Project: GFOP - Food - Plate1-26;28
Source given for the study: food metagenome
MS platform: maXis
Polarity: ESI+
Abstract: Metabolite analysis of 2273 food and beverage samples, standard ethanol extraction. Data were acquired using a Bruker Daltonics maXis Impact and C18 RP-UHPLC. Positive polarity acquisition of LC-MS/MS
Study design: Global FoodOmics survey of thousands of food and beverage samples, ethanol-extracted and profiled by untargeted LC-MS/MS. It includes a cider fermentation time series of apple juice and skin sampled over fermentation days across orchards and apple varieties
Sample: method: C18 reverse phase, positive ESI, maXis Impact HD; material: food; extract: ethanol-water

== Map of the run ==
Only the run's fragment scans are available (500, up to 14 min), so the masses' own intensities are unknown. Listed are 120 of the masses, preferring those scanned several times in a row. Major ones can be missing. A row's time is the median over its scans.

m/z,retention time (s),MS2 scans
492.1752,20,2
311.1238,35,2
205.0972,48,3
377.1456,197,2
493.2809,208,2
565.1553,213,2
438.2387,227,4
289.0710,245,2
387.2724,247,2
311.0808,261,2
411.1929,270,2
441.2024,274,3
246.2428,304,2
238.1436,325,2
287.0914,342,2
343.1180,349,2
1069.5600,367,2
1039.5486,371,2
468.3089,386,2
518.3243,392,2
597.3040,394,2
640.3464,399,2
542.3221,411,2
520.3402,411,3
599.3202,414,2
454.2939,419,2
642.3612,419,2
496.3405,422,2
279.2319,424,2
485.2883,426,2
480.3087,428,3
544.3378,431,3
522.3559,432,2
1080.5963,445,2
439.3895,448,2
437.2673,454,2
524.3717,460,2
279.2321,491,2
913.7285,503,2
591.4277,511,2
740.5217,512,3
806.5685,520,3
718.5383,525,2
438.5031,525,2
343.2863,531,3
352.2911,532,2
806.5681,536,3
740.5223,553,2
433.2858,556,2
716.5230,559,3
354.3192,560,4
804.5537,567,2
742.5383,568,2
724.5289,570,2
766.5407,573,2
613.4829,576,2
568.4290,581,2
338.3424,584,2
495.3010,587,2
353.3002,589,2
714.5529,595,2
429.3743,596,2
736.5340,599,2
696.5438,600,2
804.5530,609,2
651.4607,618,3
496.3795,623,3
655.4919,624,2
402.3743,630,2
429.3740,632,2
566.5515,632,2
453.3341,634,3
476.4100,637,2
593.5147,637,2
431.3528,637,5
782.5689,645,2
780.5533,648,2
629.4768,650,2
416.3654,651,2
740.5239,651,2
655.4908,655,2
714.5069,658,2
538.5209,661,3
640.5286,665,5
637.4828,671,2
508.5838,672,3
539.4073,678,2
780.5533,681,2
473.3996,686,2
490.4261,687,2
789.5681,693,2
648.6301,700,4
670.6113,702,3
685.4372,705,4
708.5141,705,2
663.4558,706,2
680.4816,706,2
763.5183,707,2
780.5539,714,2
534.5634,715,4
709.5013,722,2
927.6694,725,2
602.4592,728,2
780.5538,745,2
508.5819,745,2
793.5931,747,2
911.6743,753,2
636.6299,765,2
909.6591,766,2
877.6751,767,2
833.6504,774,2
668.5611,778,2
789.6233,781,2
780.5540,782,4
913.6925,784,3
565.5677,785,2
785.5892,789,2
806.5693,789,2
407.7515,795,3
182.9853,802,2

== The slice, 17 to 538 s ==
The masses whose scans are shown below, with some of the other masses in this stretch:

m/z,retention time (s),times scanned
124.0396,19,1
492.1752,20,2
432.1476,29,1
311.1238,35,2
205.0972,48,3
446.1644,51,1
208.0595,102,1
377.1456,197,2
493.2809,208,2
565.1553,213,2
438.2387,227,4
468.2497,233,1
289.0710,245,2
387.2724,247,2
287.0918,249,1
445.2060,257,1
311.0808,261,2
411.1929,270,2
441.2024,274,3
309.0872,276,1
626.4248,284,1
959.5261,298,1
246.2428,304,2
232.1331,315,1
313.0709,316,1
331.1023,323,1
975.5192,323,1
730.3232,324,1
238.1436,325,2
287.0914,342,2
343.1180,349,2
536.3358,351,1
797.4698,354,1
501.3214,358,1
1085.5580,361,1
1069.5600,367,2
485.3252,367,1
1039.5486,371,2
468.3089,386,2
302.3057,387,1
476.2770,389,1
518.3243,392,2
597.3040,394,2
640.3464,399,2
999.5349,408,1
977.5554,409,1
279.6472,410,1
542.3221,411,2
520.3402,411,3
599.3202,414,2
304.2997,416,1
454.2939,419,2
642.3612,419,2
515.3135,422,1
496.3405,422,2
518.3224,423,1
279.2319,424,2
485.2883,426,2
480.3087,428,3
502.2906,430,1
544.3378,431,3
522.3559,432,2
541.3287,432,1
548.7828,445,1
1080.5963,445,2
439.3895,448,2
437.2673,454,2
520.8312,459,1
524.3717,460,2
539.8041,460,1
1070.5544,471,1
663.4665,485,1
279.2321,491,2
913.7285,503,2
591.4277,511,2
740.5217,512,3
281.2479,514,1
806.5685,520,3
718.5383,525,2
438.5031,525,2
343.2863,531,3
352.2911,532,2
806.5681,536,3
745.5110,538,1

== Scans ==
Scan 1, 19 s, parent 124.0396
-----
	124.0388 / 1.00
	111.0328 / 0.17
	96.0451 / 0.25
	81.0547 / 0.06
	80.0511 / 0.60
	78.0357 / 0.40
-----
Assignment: Composition C6H6NO2+; not identified further. May be an in-source fragment.

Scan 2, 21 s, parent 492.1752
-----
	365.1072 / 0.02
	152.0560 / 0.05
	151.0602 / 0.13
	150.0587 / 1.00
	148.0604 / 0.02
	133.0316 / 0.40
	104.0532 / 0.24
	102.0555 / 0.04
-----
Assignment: Tentative formulas, best first: C17H34NO13S+, score 0.12. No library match.

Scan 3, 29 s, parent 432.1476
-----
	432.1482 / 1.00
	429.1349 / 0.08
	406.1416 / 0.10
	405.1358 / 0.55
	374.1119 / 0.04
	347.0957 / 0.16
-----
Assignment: C16H27NNaO11+; most likely C16H27NO11 as [M+Na]+. No structure assigned. Estimated probability 0.74. Class: Organooxygen compounds.
Assigned peaks: 347.0957 C12H20NaO10+ (loss of C4H7NO); 405.1358 C15H26NaO11+ (loss of HCN); 432.1482 precursor
Structure candidates for C16H27NO11 [M+Na]+, most likely first: Linustatin, CC(C)(C#N)OC1OC(COC2OC(CO)C(O)C(O)C2O)C(O)C(O)C1O (0.20); none of these (0.80)

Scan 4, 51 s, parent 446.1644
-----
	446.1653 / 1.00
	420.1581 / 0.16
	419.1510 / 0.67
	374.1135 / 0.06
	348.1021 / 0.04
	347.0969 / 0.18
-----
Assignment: C17H29NNaO11+; most likely C17H29NO11 as [M+Na]+. No structure assigned.

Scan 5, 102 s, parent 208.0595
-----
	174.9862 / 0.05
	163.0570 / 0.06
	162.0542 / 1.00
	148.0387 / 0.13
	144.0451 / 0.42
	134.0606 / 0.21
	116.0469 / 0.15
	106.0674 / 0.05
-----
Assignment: Neutral losses: CH2O2 to 162.0542, C2H4O2 to 148.0387. No formula scored well. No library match.

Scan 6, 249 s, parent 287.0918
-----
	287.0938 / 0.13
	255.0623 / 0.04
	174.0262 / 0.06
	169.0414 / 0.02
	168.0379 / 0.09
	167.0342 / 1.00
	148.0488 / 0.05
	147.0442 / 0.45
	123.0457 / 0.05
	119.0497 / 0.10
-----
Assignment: [M+H]+ of Sakuranetin (C16H14O5); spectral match. COc1cc(O)c2c(c1)OC(c1ccc(O)cc1)CC2=O. (Phenylpropanoids and polyketides > Flavonoids).
Assigned peaks: 119.0497 C8H7O+; 147.0442 C9H7O2+; 167.0342 C8H7O4+; 287.0938 precursor

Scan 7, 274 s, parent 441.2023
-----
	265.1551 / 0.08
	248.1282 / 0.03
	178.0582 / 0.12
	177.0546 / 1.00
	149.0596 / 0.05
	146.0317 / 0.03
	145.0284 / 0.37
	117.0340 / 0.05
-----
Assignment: [M+H]+, C24H28N2O6, COc1cc(C=CC(=O)NCCCCNC(=O)C=Cc2ccc(O)c(OC)c2)ccc1O, Diferuloyl putrescine [level 2]. Class: Phenols.
Assigned peaks: 117.0340 C8H5O+; 145.0284 C9H5O2+; 149.0596 C9H9O2+; 177.0546 C10H9O3+ feruloyl acylium; 248.1282 C14H18NO3+; 265.1551 C14H21N2O3+

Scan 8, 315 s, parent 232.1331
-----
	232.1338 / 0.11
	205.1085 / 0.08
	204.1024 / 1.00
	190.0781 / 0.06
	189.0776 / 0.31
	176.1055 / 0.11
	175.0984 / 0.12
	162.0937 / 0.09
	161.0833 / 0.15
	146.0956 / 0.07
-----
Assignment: Best ion formula, uncertain: C14H18NO2+. This ion alone may not settle the call. Estimated probability 0.81.
Assigned peaks: 161.0833 C10H11NO+•; 204.1024 C12H14NO2+ (loss of C2H4); 232.1338 precursor

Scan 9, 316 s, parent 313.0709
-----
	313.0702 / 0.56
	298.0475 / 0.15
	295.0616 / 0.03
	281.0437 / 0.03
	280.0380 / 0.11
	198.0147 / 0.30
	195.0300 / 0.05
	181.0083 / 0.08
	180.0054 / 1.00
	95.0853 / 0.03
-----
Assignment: C17H13O6+; most likely C17H12O6 as [M+H]+. No structure assigned. Estimated probability 1.00.
Assigned peaks: 195.0300 C9H7O5+; 298.0475 C16H10O6+•; 313.0702 precursor
Structure candidates for C17H12O6 [M+H]+, most likely first: Betavulgarin, COc1c2c(cc3occ(-c4ccccc4O)c(=O)c13)OCO2 (0.49); none of these (0.51)

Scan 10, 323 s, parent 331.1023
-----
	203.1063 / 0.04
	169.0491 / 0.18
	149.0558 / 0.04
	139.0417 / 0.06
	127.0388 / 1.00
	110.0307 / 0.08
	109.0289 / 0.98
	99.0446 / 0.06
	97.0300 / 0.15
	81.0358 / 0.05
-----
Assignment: Composition C14H19O9+; not identified further. Estimated probability 1.00. Class: Carboxylic acids and derivatives.
Assigned peaks: 99.0446 C5H7O2+; 109.0289 C6H5O2+; 127.0388 C6H7O3+; 169.0491 C8H9O4+
Structure candidates for C14H20O10 [M+H-H2O]+, most likely first: CC(=O)OCC1OC(O)C(OC(C)=O)C(OC(C)=O)C1OC(C)=O (0.18); none of these (0.82)

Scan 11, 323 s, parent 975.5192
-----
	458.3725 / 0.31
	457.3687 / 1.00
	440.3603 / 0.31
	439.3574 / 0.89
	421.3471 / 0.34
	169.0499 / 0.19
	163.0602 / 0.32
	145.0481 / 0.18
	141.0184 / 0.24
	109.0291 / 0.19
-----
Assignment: C48H79O20+; most likely C48H78O20 as [M+H]+. No structure assigned. Estimated probability 0.96.
Assigned peaks: 109.0291 C6H5O2+; 141.0184 C6H5O4+; 163.0602 C6H11O5+; 169.0499 C8H9O4+; 421.3471 C30H45O+; 439.3574 C30H47O2+; 457.3687 C30H49O3+

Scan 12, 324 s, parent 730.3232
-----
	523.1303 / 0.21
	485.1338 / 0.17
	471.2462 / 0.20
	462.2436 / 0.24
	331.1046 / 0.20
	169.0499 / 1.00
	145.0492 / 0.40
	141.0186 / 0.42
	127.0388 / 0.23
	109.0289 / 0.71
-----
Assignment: By mass alone: 169.0499 C8H9O4+, 141.0186 C6H5O4+, 109.0289 C6H5O2+. No formula scored well. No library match.

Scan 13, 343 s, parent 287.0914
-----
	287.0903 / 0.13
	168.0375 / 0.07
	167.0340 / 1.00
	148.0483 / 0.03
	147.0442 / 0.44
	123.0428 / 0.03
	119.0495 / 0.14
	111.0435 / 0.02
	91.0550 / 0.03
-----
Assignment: [M+H]+ of Sakuranetin (C16H14O5); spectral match. COc1cc(O)c2c(c1)OC(c1ccc(O)cc1)CC2=O A positional isomer or stereoisomer could give the same spectrum. Belongs to Phenylpropanoids and polyketides / Flavonoids.
Assigned peaks: 91.0550 C7H7+ benzyl/tropylium; 111.0435 C6H7O2+; 119.0495 C8H7O+; 147.0442 C9H7O2+; 167.0340 C8H7O4+; 287.0903 precursor

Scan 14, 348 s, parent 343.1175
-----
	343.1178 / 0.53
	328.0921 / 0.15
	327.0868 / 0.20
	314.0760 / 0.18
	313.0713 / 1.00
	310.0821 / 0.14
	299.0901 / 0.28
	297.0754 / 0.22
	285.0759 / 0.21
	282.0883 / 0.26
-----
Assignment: [M+H]+ of C19H18O6; a weak lead is Tetramethylkaempferol, COc1ccc(-c2oc3cc(OC)cc(OC)c3c(=O)c2OC)cc1 or something close to it. Estimated probability 0.66. Class: Flavonoids. A better scan would help confirm this.
Assigned peaks: 282.0883 C17H14O4+•; 285.0759 C16H13O5+ (loss of C3H6O); 297.0754 C17H13O5+ (loss of C2H6O); 313.0713 C17H13O6+ (loss of C2H6); 327.0868 C18H15O6+ (loss of CH4); 343.1178 precursor

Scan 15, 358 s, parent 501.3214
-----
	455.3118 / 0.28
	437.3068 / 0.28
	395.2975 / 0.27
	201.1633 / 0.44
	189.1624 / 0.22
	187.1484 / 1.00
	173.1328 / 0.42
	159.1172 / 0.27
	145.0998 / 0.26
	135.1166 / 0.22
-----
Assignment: C30H45O6+; most likely C30H44O6 as [M+H]+. No structure assigned. Estimated probability 0.74.
Assigned peaks: 135.1166 C10H15+; 159.1172 C12H15+; 173.1328 C13H17+; 187.1484 C14H19+; 201.1633 C15H21+; 437.3068 C29H41O3+ (loss of CH2O2 + H2O)

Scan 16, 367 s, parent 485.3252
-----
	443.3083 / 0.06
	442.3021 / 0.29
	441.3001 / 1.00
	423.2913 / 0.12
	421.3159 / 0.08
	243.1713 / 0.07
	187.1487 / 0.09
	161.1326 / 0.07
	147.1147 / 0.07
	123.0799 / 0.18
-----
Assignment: Best ion formula, uncertain: C30H45O5+. Estimated probability 0.70.
Assigned peaks: 123.0799 C8H11O+; 161.1326 C12H17+; 187.1487 C14H19+; 423.2913 C28H39O3+ (loss of C2H6O2); 441.3001 C28H41O4+ (loss of C2H4O)

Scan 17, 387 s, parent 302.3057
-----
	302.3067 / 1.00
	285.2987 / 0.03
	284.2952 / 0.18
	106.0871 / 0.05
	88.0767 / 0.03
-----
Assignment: Composition C18H40NO2+; not identified further. Estimated probability 1.00.
Assigned peaks: 284.2952 C18H38NO+ (loss of H2O); 302.3067 precursor

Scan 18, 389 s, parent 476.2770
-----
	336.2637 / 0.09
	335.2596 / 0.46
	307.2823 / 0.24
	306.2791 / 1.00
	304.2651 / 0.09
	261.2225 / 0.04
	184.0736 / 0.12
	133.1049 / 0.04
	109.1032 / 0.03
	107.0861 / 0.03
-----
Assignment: Composition C23H43NO7P+; not identified further. Estimated probability 1.00. Class: Glycerophospholipids.
Assigned peaks: 184.0736 C5H15NO4P+; 304.2651 C20H34NO+; 306.2791 C20H36NO+; 335.2596 C21H35O3+

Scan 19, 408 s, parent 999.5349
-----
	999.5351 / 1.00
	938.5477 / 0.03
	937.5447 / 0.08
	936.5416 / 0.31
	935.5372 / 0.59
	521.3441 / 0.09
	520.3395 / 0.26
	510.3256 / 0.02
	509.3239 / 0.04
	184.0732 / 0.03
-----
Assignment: Best ion formula, uncertain: C51H76N8NaO9S+.

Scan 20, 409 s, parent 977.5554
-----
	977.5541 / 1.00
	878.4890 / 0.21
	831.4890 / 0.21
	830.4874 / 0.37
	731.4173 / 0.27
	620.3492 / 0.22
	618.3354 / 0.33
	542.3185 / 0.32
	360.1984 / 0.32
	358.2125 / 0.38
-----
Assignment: [M+H]+ of C51H76N8O9S; a weak lead is Cyclolinopeptide E, CCC(C)C1NC(=O)C(Cc2ccccc2)NC(=O)C(C(C)CC)NC(=O)C2CCCN2C(=O)C(Cc2ccccc2)NC(=O)C(C(C)C)NC(=O)C(C(C)CC)NC(=O)C(CC[S+](C)[O-])NC1=O or something close to it. Estimated probability 0.52. Class: Carboxylic acids and derivatives.

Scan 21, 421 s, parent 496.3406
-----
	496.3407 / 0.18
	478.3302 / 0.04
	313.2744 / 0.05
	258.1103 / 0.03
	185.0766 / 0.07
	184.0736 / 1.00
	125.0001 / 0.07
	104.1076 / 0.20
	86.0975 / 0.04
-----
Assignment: lysophosphatidylcholine; LPC 16:0; C24H50NO7P; [M+H]+. Branching and the place of the chain on the backbone are not determined.
Assigned peaks: 86.0975 C5H12N+; 104.1076 C5H14NO+; 125.0001 C2H6O4P+; 184.0736 C5H15NO4P+; 313.2744 C19H37O3+; 478.3302 C24H49NO6P+ (loss of H2O); 496.3407 precursor

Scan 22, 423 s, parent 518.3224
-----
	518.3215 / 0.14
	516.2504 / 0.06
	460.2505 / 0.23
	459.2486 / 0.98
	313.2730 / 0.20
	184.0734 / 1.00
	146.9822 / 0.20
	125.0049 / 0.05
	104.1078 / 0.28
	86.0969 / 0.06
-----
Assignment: Elutes with scan 21, and together they fit one molecule, C24H50NO7P, as [M+H]+ there and [M+Na]+ here. That would make the ion C24H50NNaO7P+.
Assigned peaks: 86.0969 C5H12N+; 104.1078 C5H14NO+; 146.9822 C2H5NaO4P+; 313.2730 C19H37O3+; 459.2486 C21H41NaO7P+ (loss of C3H9N); 518.3215 precursor

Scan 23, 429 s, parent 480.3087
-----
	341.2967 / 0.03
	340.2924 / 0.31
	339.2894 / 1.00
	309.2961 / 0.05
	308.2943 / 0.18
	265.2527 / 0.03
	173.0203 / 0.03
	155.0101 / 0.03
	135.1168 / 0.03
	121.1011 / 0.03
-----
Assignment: lysophosphatidylethanolamine; LPE 18:1; C23H46NO7P; [M+H]+.
Assigned peaks: 308.2943 C20H38NO+; 339.2894 C21H39O3+

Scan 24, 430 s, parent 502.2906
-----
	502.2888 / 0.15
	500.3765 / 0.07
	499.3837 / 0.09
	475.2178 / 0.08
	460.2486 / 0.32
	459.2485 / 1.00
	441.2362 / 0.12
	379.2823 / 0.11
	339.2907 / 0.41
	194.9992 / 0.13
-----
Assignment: Appears at about the same time as scan 23, and the two masses fit one molecule, C23H46NO7P, as [M+H]+ there and [M+Na]+ here. The ion is then C23H46NNaO7P+.
Assigned peaks: 339.2907 C21H39O3+; 379.2823 C21H40NaO4+; 459.2485 C21H41NaO7P+ (loss of C2H5N); 502.2888 precursor

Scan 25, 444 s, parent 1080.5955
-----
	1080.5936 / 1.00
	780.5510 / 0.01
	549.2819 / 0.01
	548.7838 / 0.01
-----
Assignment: Best ion formula, uncertain: C56H83N9NaO9S+. This ion alone may not settle the call.

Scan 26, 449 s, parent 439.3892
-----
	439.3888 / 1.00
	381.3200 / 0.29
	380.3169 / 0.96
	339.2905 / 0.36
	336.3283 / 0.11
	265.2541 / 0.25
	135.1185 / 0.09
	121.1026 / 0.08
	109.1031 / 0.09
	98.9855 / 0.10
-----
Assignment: Best ion formula, uncertain: C26H51N2O3+. A better scan would help confirm this. Estimated probability 0.75.
Assigned peaks: 265.2541 C18H33O+; 339.2905 C21H39O3+; 380.3169 C23H42NO3+ (loss of C3H9N); 439.3888 precursor

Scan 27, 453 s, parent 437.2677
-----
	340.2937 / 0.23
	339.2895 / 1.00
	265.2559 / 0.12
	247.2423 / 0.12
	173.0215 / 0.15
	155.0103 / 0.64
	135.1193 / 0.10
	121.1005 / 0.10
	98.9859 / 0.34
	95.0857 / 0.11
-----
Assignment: C21H42O7P+; most likely C21H41O7P as [M+H]+. No structure assigned. Estimated probability 0.81. Class: Glycerophospholipids. A better scan would help confirm this.
Assigned peaks: 95.0857 C7H11+; 121.1005 C9H13+; 155.0103 C3H8O5P+; 173.0215 C3H10O6P+; 247.2423 C18H31+; 339.2895 C21H39O3+ (loss of H3PO4)
Structure candidates for C21H41O7P [M+H]+, most likely first: CCCCCCC=CCCCCCCCC(=O)OCC(O)COP(=O)(O)OCC (in silico) (0.15); none of these (0.85)

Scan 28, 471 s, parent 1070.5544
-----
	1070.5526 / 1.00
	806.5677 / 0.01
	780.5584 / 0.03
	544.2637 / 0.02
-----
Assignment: Best ion formula, uncertain: C57H77N9NaO8S+. This ion alone may not settle the call.

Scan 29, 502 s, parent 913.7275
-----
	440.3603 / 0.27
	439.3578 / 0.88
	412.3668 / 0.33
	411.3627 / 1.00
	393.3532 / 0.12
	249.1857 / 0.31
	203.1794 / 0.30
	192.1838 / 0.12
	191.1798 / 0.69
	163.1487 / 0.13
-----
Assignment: Composition C60H97O6+; not identified further. Estimated probability 0.96.
Assigned peaks: 163.1487 C12H19+; 191.1798 C14H23+; 203.1794 C15H23+; 249.1857 C16H25O2+; 393.3532 C29H45+; 411.3627 C29H47O+; 439.3578 C30H47O2+

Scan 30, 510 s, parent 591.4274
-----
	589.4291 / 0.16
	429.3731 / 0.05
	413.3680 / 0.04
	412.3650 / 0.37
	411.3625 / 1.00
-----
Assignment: C35H59O7+; most likely C35H58O7 as [M+H]+. No structure assigned. Estimated probability 0.95.
Assigned peaks: 411.3625 C29H47O+; 429.3731 C29H49O2+
Structure candidates for C35H58O7 [M+H]+, most likely first: CCC(CCC(C)C1CCC2C3C(=O)C=C4CC(OC5OC(CO)C(O)C(O)C5O)CCC4(C)C3CCC12C)C(C)C (0.47); none of these (0.53)

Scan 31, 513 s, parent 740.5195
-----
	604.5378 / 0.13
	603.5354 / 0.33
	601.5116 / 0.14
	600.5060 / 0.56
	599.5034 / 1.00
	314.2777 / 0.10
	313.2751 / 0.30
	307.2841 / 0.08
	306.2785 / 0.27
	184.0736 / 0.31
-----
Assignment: Composition C41H75NO8P+; not identified further. Estimated probability 1.00. Class: Glycerophospholipids.
Assigned peaks: 184.0736 C5H15NO4P+; 306.2785 C20H36NO+; 313.2751 C19H37O3+; 599.5034 C39H67O4+; 603.5354 C39H71O4+

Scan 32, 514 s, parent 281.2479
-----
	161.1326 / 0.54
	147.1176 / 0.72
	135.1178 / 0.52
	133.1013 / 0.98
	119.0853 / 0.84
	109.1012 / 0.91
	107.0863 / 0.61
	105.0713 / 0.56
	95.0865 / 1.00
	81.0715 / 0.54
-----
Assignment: Composition C18H33O2+; not identified further. Estimated probability 1.00. Class: Fatty Acyls.
Assigned peaks: 95.0865 C7H11+; 107.0863 C8H11+; 109.1012 C8H13+; 119.0853 C9H11+; 133.1013 C10H13+; 135.1178 C10H15+; 147.1176 C11H15+

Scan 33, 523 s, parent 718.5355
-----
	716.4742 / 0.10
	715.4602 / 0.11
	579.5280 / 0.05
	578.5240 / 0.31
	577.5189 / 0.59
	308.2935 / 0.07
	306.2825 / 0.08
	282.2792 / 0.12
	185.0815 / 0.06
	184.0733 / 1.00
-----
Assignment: Composition C39H77NO8P+; not identified further. Estimated probability 1.00. Class: Glycerophospholipids.
Assigned peaks: 184.0733 C5H15NO4P+; 185.0815 C9H13O4+; 282.2792 C18H36NO+; 577.5189 C37H69O4+

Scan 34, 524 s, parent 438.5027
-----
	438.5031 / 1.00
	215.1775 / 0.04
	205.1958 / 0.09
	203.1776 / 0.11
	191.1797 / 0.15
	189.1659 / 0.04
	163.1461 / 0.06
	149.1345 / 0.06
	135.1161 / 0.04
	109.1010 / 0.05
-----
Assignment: Best ion formula, uncertain: C30H64N+. A better scan would help confirm this.

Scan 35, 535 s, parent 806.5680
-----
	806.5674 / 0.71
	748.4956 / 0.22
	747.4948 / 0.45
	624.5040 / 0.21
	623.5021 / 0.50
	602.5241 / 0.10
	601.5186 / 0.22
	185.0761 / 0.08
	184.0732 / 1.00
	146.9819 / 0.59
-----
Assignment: C46H81NO8P+; most likely C46H80NO8P as [M+H]+. No structure assigned. Estimated probability 0.92. Class: Glycerophospholipids.
Assigned peaks: 184.0732 C5H15NO4P+; 601.5186 C39H69O4+; 747.4948 C43H72O8P+ (loss of C3H9N); 806.5674 precursor

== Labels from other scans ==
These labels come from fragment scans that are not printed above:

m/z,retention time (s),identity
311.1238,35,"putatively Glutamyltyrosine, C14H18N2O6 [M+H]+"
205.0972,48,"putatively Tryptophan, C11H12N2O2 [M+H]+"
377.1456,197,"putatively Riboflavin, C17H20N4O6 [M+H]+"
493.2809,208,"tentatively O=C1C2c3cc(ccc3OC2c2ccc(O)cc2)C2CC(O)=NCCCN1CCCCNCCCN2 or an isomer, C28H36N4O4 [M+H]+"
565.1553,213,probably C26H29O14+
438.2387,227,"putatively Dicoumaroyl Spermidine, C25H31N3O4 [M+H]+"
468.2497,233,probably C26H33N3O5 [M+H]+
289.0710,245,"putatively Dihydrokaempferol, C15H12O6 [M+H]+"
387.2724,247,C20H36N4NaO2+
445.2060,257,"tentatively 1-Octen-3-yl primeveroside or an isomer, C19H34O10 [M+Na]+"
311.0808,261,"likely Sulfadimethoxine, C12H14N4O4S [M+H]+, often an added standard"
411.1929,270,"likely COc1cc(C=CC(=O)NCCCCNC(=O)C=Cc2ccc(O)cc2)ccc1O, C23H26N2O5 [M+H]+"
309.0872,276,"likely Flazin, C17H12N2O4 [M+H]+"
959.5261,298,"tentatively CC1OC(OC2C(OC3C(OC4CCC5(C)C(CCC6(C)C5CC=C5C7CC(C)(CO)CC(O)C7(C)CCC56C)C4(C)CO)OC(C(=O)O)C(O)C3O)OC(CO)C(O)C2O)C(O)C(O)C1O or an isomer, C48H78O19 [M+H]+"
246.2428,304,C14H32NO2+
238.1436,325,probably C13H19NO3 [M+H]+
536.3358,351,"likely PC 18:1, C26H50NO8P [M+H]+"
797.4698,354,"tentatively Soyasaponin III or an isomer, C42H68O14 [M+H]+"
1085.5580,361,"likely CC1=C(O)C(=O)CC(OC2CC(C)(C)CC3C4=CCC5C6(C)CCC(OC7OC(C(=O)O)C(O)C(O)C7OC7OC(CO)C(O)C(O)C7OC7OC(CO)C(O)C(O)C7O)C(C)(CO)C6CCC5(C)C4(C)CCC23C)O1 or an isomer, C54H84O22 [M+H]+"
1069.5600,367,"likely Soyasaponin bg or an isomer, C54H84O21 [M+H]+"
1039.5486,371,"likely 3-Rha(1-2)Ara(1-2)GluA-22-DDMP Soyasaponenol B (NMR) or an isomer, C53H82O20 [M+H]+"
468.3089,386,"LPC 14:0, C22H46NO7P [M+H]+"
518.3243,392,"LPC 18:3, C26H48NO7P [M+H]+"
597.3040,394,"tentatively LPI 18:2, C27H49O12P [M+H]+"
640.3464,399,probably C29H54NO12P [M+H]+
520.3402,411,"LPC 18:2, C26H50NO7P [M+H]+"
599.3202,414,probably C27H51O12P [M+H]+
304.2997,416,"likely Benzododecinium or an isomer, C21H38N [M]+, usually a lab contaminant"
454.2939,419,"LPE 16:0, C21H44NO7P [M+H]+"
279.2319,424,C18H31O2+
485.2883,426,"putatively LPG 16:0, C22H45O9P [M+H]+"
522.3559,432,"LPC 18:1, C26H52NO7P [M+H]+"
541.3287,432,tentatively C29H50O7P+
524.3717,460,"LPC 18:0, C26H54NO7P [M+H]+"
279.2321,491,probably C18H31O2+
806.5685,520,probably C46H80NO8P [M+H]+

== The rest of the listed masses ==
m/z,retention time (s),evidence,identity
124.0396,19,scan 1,probably C6H6NO2+
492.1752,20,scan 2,unassigned
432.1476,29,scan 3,probably C16H27NO11 [M+Na]+
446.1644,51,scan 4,probably C17H29NO11 [M+Na]+
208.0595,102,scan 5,unassigned
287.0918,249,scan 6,"putatively Sakuranetin, C16H14O5 [M+H]+"
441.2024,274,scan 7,"putatively Diferuloyl putrescine, C24H28N2O6 [M+H]+"
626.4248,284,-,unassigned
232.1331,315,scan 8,tentatively C14H18NO2+
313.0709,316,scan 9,probably C17H12O6 [M+H]+
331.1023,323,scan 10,C14H19O9+
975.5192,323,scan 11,probably C48H78O20 [M+H]+
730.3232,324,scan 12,unassigned
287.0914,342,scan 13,"putatively Sakuranetin, C16H14O5 [M+H]+"
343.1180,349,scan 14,"tentatively Tetramethylkaempferol or an isomer, C19H18O6 [M+H]+"
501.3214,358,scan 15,probably C30H44O6 [M+H]+
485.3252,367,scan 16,tentatively C30H45O5+
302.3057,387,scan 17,C18H40NO2+
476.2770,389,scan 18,C23H43NO7P+
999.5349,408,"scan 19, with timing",probably [M+Na]+ of the molecule that gives 977.5554 (tentatively Cyclolinopeptide E or an isomer)
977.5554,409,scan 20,"tentatively Cyclolinopeptide E or an isomer, C51H76N8O9S [M+H]+"
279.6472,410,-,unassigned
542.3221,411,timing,probably [M+Na]+ of the molecule that gives 520.3402 (LPC 18:2)
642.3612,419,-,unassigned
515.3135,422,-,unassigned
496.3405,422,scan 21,"LPC 16:0, C24H50NO7P [M+H]+"
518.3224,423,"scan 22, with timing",probably [M+Na]+ of the molecule that gives 496.3405 (LPC 16:0)
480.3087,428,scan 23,"LPE 18:1, C23H46NO7P [M+H]+"
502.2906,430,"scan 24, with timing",probably [M+Na]+ of the molecule that gives 480.3087 (LPE 18:1)
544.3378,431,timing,probably [M+Na]+ of the molecule that gives 522.3559 (LPC 18:1)
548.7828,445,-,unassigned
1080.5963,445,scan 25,tentatively C56H83N9NaO9S+
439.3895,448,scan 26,tentatively C26H51N2O3+
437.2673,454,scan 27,probably C21H41O7P [M+H]+
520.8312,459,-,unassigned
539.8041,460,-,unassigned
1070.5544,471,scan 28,tentatively C57H77N9NaO8S+
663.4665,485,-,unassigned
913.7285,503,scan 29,C60H97O6+
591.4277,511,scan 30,probably C35H58O7 [M+H]+
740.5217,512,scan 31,C41H75NO8P+
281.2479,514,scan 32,C18H33O2+
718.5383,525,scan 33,C39H77NO8P+
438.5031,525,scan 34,tentatively C30H64N+
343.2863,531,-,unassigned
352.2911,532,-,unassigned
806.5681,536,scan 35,probably C46H80NO8P [M+H]+
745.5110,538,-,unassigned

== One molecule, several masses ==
- At 409 s, 2 masses probably come from one molecule, tentatively Cyclolinopeptide E or an isomer (C51H76N8O9S): 977.5554 [M+H]+ and 999.5349 [M+Na]+.
- At 411 s, 2 masses probably come from one molecule, LPC 18:2 (C26H50NO7P): 520.3402 [M+H]+ and 542.3221 [M+Na]+.
- At 422 s, 2 masses probably come from one molecule, LPC 16:0 (C24H50NO7P): 496.3405 [M+H]+ and 518.3224 [M+Na]+.
- At 428 s, 2 masses probably come from one molecule, LPE 18:1 (C23H46NO7P): 480.3087 [M+H]+ and 502.2906 [M+Na]+.
- At 432 s, 2 masses probably come from one molecule, LPC 18:1 (C26H52NO7P): 522.3559 [M+H]+ and 544.3378 [M+Na]+.